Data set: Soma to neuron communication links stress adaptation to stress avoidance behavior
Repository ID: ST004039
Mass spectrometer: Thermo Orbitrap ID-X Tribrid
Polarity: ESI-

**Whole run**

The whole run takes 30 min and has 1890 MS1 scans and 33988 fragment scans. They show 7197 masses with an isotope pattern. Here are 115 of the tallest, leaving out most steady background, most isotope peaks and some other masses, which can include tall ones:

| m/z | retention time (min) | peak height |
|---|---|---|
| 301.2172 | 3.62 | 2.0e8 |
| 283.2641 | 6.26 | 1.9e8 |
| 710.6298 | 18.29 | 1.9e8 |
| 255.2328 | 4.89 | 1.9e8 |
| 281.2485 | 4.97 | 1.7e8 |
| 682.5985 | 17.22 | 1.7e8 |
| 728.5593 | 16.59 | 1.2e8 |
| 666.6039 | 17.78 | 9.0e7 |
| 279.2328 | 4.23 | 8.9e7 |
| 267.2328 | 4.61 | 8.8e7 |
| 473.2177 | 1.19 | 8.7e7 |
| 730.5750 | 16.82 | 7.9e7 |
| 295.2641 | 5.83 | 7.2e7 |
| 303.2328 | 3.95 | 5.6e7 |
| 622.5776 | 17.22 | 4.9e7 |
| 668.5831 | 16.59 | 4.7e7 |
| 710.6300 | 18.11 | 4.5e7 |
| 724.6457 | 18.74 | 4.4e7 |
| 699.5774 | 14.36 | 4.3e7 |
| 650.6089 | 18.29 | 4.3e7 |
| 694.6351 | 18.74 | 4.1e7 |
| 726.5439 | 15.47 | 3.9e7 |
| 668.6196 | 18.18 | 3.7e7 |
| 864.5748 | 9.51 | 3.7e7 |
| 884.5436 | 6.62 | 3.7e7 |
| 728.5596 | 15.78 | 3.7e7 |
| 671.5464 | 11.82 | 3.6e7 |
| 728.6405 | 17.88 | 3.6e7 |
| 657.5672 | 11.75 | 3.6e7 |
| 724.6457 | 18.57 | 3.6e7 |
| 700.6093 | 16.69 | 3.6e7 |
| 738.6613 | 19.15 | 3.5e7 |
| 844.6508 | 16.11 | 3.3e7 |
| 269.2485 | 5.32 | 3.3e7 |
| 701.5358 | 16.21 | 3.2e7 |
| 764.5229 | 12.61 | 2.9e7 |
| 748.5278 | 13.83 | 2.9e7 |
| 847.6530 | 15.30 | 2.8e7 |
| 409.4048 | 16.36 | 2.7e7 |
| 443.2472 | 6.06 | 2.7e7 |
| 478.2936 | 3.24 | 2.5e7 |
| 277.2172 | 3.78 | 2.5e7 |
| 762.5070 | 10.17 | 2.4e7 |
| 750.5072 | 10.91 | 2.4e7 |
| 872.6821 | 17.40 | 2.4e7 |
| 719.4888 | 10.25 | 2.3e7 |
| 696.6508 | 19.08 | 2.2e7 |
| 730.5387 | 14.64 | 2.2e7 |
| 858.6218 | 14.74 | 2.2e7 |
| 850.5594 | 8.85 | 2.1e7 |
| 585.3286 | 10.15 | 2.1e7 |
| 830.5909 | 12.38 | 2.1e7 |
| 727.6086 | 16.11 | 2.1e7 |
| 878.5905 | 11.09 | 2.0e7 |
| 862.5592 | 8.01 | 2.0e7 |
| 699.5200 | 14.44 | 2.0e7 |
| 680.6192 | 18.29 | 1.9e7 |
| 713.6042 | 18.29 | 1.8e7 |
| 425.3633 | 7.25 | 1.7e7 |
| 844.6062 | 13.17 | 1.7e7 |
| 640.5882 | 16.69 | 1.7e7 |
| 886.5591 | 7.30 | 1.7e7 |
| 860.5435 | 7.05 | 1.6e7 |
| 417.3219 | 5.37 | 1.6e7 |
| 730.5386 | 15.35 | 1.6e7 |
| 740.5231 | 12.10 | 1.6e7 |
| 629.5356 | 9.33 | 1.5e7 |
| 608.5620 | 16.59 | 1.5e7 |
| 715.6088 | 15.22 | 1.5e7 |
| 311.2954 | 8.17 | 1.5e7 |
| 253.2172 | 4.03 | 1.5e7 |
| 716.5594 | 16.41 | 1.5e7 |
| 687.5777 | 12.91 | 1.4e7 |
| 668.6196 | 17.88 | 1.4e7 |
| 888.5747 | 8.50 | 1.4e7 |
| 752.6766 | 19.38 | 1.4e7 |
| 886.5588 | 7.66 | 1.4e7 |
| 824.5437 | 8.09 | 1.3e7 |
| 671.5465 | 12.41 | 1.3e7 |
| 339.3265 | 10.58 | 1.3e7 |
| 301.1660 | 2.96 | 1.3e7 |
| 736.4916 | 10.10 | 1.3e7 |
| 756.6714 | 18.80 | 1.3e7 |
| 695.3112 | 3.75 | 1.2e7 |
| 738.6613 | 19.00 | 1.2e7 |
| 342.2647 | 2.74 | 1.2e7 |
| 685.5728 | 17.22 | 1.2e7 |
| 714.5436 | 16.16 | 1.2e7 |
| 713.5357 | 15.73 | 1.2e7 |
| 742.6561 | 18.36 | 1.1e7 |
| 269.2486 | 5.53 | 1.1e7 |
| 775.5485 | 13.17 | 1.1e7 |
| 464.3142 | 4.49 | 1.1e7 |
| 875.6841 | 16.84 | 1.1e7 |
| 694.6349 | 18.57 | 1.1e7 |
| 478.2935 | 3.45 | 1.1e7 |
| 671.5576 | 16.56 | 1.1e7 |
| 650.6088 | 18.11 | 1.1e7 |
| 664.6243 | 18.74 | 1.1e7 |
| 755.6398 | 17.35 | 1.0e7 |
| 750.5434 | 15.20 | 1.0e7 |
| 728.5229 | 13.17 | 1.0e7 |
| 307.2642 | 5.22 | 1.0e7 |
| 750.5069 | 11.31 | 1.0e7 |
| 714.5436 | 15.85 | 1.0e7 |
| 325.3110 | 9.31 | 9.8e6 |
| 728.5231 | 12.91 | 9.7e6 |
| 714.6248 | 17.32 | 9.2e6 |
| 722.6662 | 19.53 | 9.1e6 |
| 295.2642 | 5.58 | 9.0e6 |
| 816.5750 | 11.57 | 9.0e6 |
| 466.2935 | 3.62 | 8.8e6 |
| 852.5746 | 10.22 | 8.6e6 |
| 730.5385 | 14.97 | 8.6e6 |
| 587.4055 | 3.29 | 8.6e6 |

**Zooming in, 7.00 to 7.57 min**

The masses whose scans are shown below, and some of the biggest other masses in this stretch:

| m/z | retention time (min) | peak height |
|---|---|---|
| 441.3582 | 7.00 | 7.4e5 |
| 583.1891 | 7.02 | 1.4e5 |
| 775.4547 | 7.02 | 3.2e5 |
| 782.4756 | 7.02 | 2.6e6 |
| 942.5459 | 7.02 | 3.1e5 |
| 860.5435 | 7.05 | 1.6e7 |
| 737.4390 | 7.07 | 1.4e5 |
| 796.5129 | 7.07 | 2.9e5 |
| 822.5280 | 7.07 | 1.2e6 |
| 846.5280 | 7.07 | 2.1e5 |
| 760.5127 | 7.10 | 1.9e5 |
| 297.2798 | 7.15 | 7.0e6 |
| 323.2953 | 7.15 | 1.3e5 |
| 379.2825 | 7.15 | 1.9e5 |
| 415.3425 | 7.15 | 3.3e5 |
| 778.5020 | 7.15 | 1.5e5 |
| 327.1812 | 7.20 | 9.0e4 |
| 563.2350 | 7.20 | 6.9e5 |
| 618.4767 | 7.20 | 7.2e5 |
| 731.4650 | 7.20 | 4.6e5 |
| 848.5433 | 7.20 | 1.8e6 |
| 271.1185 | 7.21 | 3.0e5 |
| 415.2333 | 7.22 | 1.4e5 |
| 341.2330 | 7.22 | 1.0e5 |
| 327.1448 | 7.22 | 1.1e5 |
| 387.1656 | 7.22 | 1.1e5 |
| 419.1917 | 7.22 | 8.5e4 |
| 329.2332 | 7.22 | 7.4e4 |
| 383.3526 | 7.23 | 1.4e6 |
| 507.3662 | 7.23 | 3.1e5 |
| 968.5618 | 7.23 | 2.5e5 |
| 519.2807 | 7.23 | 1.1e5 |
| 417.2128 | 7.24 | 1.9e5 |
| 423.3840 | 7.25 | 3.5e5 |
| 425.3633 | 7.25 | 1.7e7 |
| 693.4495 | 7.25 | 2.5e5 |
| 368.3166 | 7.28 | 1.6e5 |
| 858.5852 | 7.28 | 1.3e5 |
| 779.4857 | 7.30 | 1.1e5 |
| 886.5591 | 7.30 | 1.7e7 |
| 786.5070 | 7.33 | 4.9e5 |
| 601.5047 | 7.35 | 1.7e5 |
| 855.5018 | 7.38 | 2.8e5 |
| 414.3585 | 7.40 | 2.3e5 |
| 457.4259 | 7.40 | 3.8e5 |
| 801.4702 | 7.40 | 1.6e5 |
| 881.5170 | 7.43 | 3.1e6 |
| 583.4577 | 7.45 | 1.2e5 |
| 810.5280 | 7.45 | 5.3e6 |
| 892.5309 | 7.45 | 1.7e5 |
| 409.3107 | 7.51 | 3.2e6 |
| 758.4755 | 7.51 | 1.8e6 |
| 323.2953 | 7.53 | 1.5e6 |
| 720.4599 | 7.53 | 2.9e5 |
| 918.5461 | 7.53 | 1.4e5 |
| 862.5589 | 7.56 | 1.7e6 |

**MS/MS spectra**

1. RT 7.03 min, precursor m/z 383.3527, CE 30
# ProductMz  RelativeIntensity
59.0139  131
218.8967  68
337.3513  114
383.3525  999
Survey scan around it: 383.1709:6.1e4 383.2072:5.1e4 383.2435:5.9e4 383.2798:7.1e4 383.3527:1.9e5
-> Best ion formula, uncertain: C24H47O3-. The spectrum may be mixed.

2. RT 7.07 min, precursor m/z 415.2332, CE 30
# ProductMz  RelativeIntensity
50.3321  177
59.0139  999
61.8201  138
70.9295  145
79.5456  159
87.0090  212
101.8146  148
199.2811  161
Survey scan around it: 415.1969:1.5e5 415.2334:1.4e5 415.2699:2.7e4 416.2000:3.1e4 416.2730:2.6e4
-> The ion is C21H35O8-. The spectrum may be mixed.
Peaks: m/z 87.0090 C3H3O3- | m/z 59.0139 C2H3O2-

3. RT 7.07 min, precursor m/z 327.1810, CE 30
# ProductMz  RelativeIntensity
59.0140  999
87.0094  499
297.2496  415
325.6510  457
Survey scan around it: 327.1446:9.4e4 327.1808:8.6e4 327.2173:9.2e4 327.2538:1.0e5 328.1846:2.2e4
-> The ion is C17H27O6-.
Peaks: m/z 87.0094 C3H3O3- | m/z 59.0140 C2H3O2-

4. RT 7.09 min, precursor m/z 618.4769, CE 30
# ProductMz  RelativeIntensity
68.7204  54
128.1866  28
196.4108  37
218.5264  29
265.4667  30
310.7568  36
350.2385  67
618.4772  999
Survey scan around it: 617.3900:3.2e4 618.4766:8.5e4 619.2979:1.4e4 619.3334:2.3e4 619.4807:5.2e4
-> The ion is C34H68NO6S-. This scan alone may not settle the call.

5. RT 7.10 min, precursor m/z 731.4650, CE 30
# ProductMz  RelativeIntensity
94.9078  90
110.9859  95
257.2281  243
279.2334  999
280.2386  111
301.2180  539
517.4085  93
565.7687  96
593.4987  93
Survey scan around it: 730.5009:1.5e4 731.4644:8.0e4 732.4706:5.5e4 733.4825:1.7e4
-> Likely formula C42H69O8P ([M-H]-, ion C42H68O8P-). Class: Glycerophospholipids.
Peaks: m/z 301.2180 C20H29O2- | m/z 279.2334 C18H31O2- | m/z 257.2281 C19H29- | m/z 110.9859 CH4O4P-
Candidates for C42H69O8P [M-H]-, with the chance of each: CCC=CCC=CCC=CCC=CCC=CCCCC(=O)OC(COC(=O)CCCCCCCC=CCC=CCCCCC)COP(=O)(O)OC (46%) | CCC=CCC=CCC=CCC=CCC=CCCCC(=O)OCC(COP(=O)(O)OC)OC(=O)CCCCCCCC=CCC=CCCCCC (in silico) (6%) | none of these (48%)

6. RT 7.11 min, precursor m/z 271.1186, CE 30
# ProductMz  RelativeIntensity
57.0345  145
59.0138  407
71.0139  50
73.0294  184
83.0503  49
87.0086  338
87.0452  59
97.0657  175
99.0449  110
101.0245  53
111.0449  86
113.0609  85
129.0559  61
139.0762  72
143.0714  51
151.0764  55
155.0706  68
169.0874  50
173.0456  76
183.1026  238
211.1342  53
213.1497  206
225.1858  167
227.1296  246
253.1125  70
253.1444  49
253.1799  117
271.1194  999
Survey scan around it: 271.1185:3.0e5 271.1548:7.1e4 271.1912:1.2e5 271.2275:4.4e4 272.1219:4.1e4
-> The ion is C13H19O6-.
Peaks: m/z 271.1194 precursor | m/z 227.1296 C12H19O4- (loss of CO2) | m/z 183.1026 C10H15O3- (loss of C3H4O3) | m/z 173.0456 C7H9O5- (loss of C6H10O) | m/z 169.0874 C9H13O3- (loss of C4H6O3) | m/z 155.0706 C8H11O3- (loss of C5H8O3) | m/z 151.0764 C9H11O2- (loss of C4H8O4) | m/z 143.0714 C7H11O3- (loss of C6H8O3) | m/z 139.0762 C8H11O2- (loss of C5H8O4) | m/z 129.0559 C6H9O3- (loss of C7H10O3) | m/z 113.0609 C6H9O2- (loss of C7H10O4) | m/z 111.0449 C6H7O2- (loss of C7H12O4) | m/z 101.0245 C4H5O3- (loss of C9H14O3) | m/z 99.0449 C5H7O2- (loss of C8H12O4) | m/z 97.0657 C6H9O- (loss of C7H10O5) | m/z 87.0452 C4H7O2- (loss of C9H12O4) | m/z 87.0086 C3H3O3- (loss of C10H16O3) | m/z 83.0503 C5H7O- (loss of C8H12O5) | m/z 73.0294 C3H5O2- (loss of C10H14O4) | m/z 71.0139 C3H3O2- | m/z 59.0138 C2H3O2- | m/z 57.0345 C3H5O-

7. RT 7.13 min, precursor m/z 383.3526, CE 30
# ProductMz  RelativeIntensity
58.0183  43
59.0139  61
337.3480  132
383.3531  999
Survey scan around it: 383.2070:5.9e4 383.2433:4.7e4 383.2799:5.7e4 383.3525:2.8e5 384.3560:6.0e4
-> The ion is C24H47O3-. Class: Fatty Acyls.
Peaks: m/z 383.3531 precursor | m/z 337.3480 C23H45O- (loss of CH2O2) | m/z 59.0139 C2H3O2-

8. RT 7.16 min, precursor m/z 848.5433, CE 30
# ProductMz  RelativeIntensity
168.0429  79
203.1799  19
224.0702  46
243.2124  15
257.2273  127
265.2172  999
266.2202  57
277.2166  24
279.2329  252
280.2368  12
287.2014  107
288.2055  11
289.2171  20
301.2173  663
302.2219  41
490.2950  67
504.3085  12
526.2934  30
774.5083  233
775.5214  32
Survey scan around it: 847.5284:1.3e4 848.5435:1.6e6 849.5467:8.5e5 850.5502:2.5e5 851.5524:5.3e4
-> phosphatidylcholine; PC 17:2_20:5; C45H76NO8P; [M+CH3COO]-. Double-bond positions are not determined.
Peaks: m/z 774.5083 C44H73NO8P- (loss of C3H6O2) | m/z 490.2950 C24H45NO7P- | m/z 301.2173 C20H29O2- | m/z 287.2014 C19H27O2- | m/z 279.2329 C18H31O2- | m/z 265.2172 C17H29O2- | m/z 257.2273 C19H29- | m/z 224.0702 C7H15NO5P- | m/z 168.0429 C4H11NO4P-

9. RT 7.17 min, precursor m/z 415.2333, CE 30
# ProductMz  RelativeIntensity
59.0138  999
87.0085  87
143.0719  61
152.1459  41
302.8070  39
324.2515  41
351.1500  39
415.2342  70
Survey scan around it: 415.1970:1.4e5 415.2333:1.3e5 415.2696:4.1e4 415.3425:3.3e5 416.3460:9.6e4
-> The ion is C21H35O8-.
Peaks: m/z 415.2342 precursor | m/z 143.0719 C7H11O3- | m/z 87.0085 C3H3O3- | m/z 59.0138 C2H3O2-

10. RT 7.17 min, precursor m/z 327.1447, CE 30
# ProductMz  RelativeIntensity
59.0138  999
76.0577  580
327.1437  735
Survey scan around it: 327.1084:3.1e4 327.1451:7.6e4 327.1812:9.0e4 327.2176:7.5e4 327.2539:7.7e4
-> Best ion formula, uncertain: C16H23O7-. This scan alone may not settle the call. The spectrum may be mixed.
Peaks: m/z 327.1437 precursor | m/z 59.0138 C2H3O2-

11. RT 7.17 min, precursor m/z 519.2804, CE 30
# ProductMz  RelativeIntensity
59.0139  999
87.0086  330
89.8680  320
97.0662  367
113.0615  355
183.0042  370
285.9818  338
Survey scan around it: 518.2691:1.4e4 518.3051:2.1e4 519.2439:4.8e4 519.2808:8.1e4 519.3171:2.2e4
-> Best ion formula, uncertain: C25H43O11-. This scan alone may not settle the call.
Peaks: m/z 113.0615 C6H9O2- | m/z 97.0662 C6H9O- | m/z 87.0086 C3H3O3- | m/z 59.0139 C2H3O2-

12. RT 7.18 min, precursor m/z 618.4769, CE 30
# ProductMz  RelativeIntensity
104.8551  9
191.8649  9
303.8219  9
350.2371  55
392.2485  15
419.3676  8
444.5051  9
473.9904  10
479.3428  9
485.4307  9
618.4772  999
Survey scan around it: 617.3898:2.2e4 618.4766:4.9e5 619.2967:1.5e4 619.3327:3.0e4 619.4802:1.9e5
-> Best ion formula, uncertain: C34H68NO6S-. This scan alone may not settle the call.

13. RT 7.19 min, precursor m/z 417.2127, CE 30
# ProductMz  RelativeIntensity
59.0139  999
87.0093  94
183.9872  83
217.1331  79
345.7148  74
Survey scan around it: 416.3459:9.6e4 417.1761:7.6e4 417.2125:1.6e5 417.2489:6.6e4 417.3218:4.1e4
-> Best ion formula, uncertain: C20H33O9-. The spectrum may be mixed.
Peaks: m/z 87.0093 C3H3O3- | m/z 59.0139 C2H3O2-

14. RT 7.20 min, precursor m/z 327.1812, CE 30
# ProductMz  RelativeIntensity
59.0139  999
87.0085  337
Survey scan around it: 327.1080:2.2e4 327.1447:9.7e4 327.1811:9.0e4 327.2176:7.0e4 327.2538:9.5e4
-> The ion is C17H27O6-.
Peaks: m/z 87.0085 C3H3O3- | m/z 59.0139 C2H3O2-

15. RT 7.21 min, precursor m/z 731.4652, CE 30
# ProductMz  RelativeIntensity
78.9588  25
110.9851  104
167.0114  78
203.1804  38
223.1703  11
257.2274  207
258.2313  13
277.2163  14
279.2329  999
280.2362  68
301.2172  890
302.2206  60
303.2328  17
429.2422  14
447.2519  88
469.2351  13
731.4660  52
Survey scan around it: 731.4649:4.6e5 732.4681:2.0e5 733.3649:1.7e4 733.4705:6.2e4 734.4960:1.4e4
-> Likely formula C42H69O8P ([M-H]-, ion C42H68O8P-).
Peaks: m/z 731.4660 precursor | m/z 447.2519 C22H40O7P- | m/z 301.2172 C20H29O2- | m/z 279.2329 C18H31O2- | m/z 257.2274 C19H29- | m/z 167.0114 C4H8O5P- | m/z 110.9851 CH4O4P-
Candidates for C42H69O8P [M-H]-, with the chance of each: CCC=CCC=CCC=CCC=CCC=CCCCC(=O)OC(COC(=O)CCCCCCCC=CCC=CCCCCC)COP(=O)(O)OC (46%) | CCC=CCC=CCC=CCC=CCC=CCCCC(=O)OCC(COP(=O)(O)OC)OC(=O)CCCCCCCC=CCC=CCCCCC (in silico) (6%) | none of these (48%)

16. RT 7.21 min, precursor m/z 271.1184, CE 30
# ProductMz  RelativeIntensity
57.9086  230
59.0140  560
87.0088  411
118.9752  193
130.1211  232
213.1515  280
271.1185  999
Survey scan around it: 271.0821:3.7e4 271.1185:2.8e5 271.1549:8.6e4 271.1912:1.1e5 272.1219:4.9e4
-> The ion is C13H19O6-. This scan alone may not settle the call.
Peaks: m/z 271.1185 precursor | m/z 87.0088 C3H3O3- (loss of C10H16O3) | m/z 59.0140 C2H3O2-

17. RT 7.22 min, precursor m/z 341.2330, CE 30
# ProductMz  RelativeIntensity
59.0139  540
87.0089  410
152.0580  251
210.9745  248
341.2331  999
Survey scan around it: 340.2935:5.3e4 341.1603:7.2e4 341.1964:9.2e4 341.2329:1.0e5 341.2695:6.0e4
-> The ion is C19H33O5-. This scan alone may not settle the call. The spectrum may be mixed.
Peaks: m/z 341.2331 precursor | m/z 87.0089 C3H3O3- | m/z 59.0139 C2H3O2-

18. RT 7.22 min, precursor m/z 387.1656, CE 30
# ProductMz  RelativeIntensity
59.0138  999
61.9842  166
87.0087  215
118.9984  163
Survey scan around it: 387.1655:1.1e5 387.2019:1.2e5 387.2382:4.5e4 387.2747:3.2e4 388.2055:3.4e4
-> Best ion formula, uncertain: C18H27O9-. The spectrum may be mixed.
Peaks: m/z 118.9984 C3H3O5- | m/z 87.0087 C3H3O3- | m/z 59.0138 C2H3O2-

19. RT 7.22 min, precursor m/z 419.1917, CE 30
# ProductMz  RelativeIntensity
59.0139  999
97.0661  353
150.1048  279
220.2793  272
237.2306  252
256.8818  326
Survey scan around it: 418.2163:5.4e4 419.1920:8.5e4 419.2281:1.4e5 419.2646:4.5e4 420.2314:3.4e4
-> The ion is C19H31O10-. This scan alone may not settle the call. The spectrum may be mixed.
Peaks: m/z 150.1048 C10H14O-• | m/z 97.0661 C6H9O- | m/z 59.0139 C2H3O2-

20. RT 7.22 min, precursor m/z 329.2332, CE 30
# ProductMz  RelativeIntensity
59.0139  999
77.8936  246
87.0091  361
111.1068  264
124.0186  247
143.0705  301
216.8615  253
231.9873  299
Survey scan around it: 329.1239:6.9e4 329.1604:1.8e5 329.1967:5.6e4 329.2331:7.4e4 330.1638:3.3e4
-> Best ion formula, uncertain: C18H33O5-. This scan alone may not settle the call. The spectrum may be mixed.
Peaks: m/z 143.0705 C7H11O3- (loss of C11H22O2) | m/z 87.0091 C3H3O3- | m/z 59.0139 C2H3O2-

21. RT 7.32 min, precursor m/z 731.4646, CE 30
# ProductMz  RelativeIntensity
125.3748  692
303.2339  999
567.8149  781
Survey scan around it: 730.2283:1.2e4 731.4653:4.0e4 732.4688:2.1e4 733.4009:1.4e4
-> The ion is C42H68O8P-. This scan alone may not settle the call. Some main peaks are unassigned, so the spectrum may be mixed.

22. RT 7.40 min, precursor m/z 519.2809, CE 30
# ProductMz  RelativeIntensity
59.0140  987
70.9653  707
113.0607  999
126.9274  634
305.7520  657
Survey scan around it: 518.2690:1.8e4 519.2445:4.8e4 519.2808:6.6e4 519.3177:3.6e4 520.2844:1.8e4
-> Best ion formula, uncertain: C25H43O11-. This ion alone may not settle the call. Some main peaks are unassigned, so the spectrum may be mixed. The spectrum may be mixed.

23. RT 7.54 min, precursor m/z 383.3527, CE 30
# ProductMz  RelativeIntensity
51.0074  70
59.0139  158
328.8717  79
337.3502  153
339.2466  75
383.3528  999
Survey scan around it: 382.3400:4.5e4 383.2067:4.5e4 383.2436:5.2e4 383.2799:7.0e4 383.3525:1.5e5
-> Best ion formula, uncertain: C24H47O3-. The spectrum may be mixed.

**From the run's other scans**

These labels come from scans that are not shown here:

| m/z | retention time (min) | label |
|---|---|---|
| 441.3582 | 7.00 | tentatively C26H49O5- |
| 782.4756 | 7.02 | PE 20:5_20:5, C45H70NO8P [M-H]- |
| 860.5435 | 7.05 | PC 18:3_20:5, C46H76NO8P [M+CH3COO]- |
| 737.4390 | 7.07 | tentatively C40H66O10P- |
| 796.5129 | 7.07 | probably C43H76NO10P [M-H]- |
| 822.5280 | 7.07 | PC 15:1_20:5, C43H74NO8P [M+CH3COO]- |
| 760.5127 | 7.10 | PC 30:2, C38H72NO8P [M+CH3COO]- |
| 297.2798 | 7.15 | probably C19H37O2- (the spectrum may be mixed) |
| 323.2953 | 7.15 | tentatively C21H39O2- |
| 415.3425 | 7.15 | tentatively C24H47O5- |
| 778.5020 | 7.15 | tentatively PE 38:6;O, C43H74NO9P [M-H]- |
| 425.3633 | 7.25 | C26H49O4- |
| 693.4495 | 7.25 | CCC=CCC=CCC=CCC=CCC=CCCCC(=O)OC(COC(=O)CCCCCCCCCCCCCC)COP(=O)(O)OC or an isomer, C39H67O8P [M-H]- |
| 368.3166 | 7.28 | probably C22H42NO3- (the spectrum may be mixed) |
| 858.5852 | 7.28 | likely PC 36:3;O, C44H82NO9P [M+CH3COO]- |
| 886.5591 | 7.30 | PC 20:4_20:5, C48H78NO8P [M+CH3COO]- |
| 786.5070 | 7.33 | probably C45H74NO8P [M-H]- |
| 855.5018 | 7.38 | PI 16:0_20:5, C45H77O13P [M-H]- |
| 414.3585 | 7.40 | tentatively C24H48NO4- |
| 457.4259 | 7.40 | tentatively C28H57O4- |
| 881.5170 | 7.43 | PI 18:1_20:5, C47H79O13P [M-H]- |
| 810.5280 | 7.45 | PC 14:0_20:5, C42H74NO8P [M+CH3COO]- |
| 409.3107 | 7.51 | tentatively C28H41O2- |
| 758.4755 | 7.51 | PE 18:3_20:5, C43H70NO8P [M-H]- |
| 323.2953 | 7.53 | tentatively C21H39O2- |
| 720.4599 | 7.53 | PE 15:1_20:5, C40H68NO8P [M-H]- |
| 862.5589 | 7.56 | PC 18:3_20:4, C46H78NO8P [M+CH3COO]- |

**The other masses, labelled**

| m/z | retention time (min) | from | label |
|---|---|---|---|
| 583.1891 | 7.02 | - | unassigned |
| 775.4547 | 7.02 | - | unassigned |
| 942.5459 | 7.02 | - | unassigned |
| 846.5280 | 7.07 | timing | probably [M+HCOO]- of the molecule that gives 860.5435 (PC 18:3_20:5) |
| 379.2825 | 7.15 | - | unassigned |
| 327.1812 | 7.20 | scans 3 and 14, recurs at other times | C17H27O6- (perhaps background, or a peak's tail) |
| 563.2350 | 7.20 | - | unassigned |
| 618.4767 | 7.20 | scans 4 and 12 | probably C34H68NO6S- |
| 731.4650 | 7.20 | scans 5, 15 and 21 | probably C42H69O8P [M-H]- |
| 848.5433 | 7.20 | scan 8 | PC 17:2_20:5, C45H76NO8P [M+CH3COO]- |
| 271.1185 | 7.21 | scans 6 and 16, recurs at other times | C13H19O6- (perhaps background, or a peak's tail) |
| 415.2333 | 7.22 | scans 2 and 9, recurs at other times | C21H35O8- (the spectrum may be mixed) (perhaps background, or a peak's tail) |
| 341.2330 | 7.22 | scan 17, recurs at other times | probably C19H33O5- (the spectrum may be mixed) (perhaps background, or a peak's tail) |
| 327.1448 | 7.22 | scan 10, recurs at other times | tentatively C16H23O7- (the spectrum may be mixed) (perhaps background, or a peak's tail) |
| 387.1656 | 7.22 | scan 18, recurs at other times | tentatively C18H27O9- (the spectrum may be mixed) (perhaps background, or a peak's tail) |
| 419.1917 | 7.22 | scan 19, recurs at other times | probably C19H31O10- (the spectrum may be mixed) (perhaps background, or a peak's tail) |
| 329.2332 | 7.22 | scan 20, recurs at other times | tentatively C18H33O5- (the spectrum may be mixed) (perhaps background, or a peak's tail) |
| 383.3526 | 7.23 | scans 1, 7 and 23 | tentatively C24H47O3- (the spectrum may be mixed) |
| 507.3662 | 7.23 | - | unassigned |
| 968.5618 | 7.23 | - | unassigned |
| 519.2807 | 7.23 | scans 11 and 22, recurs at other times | tentatively C25H43O11- (perhaps background, or a peak's tail) |
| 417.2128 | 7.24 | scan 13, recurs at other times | tentatively C20H33O9- (the spectrum may be mixed) (perhaps background, or a peak's tail) |
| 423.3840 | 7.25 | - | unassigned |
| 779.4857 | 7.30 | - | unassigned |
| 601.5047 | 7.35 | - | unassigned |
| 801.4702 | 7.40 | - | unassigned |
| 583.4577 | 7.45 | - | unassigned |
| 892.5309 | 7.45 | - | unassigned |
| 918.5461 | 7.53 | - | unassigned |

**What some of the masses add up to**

- At 7.05 min, 2 masses probably come from one molecule, PC 18:3_20:5 (C46H76NO8P): 860.5435 [M+CH3COO]- and 846.5280 [M+HCOO]-.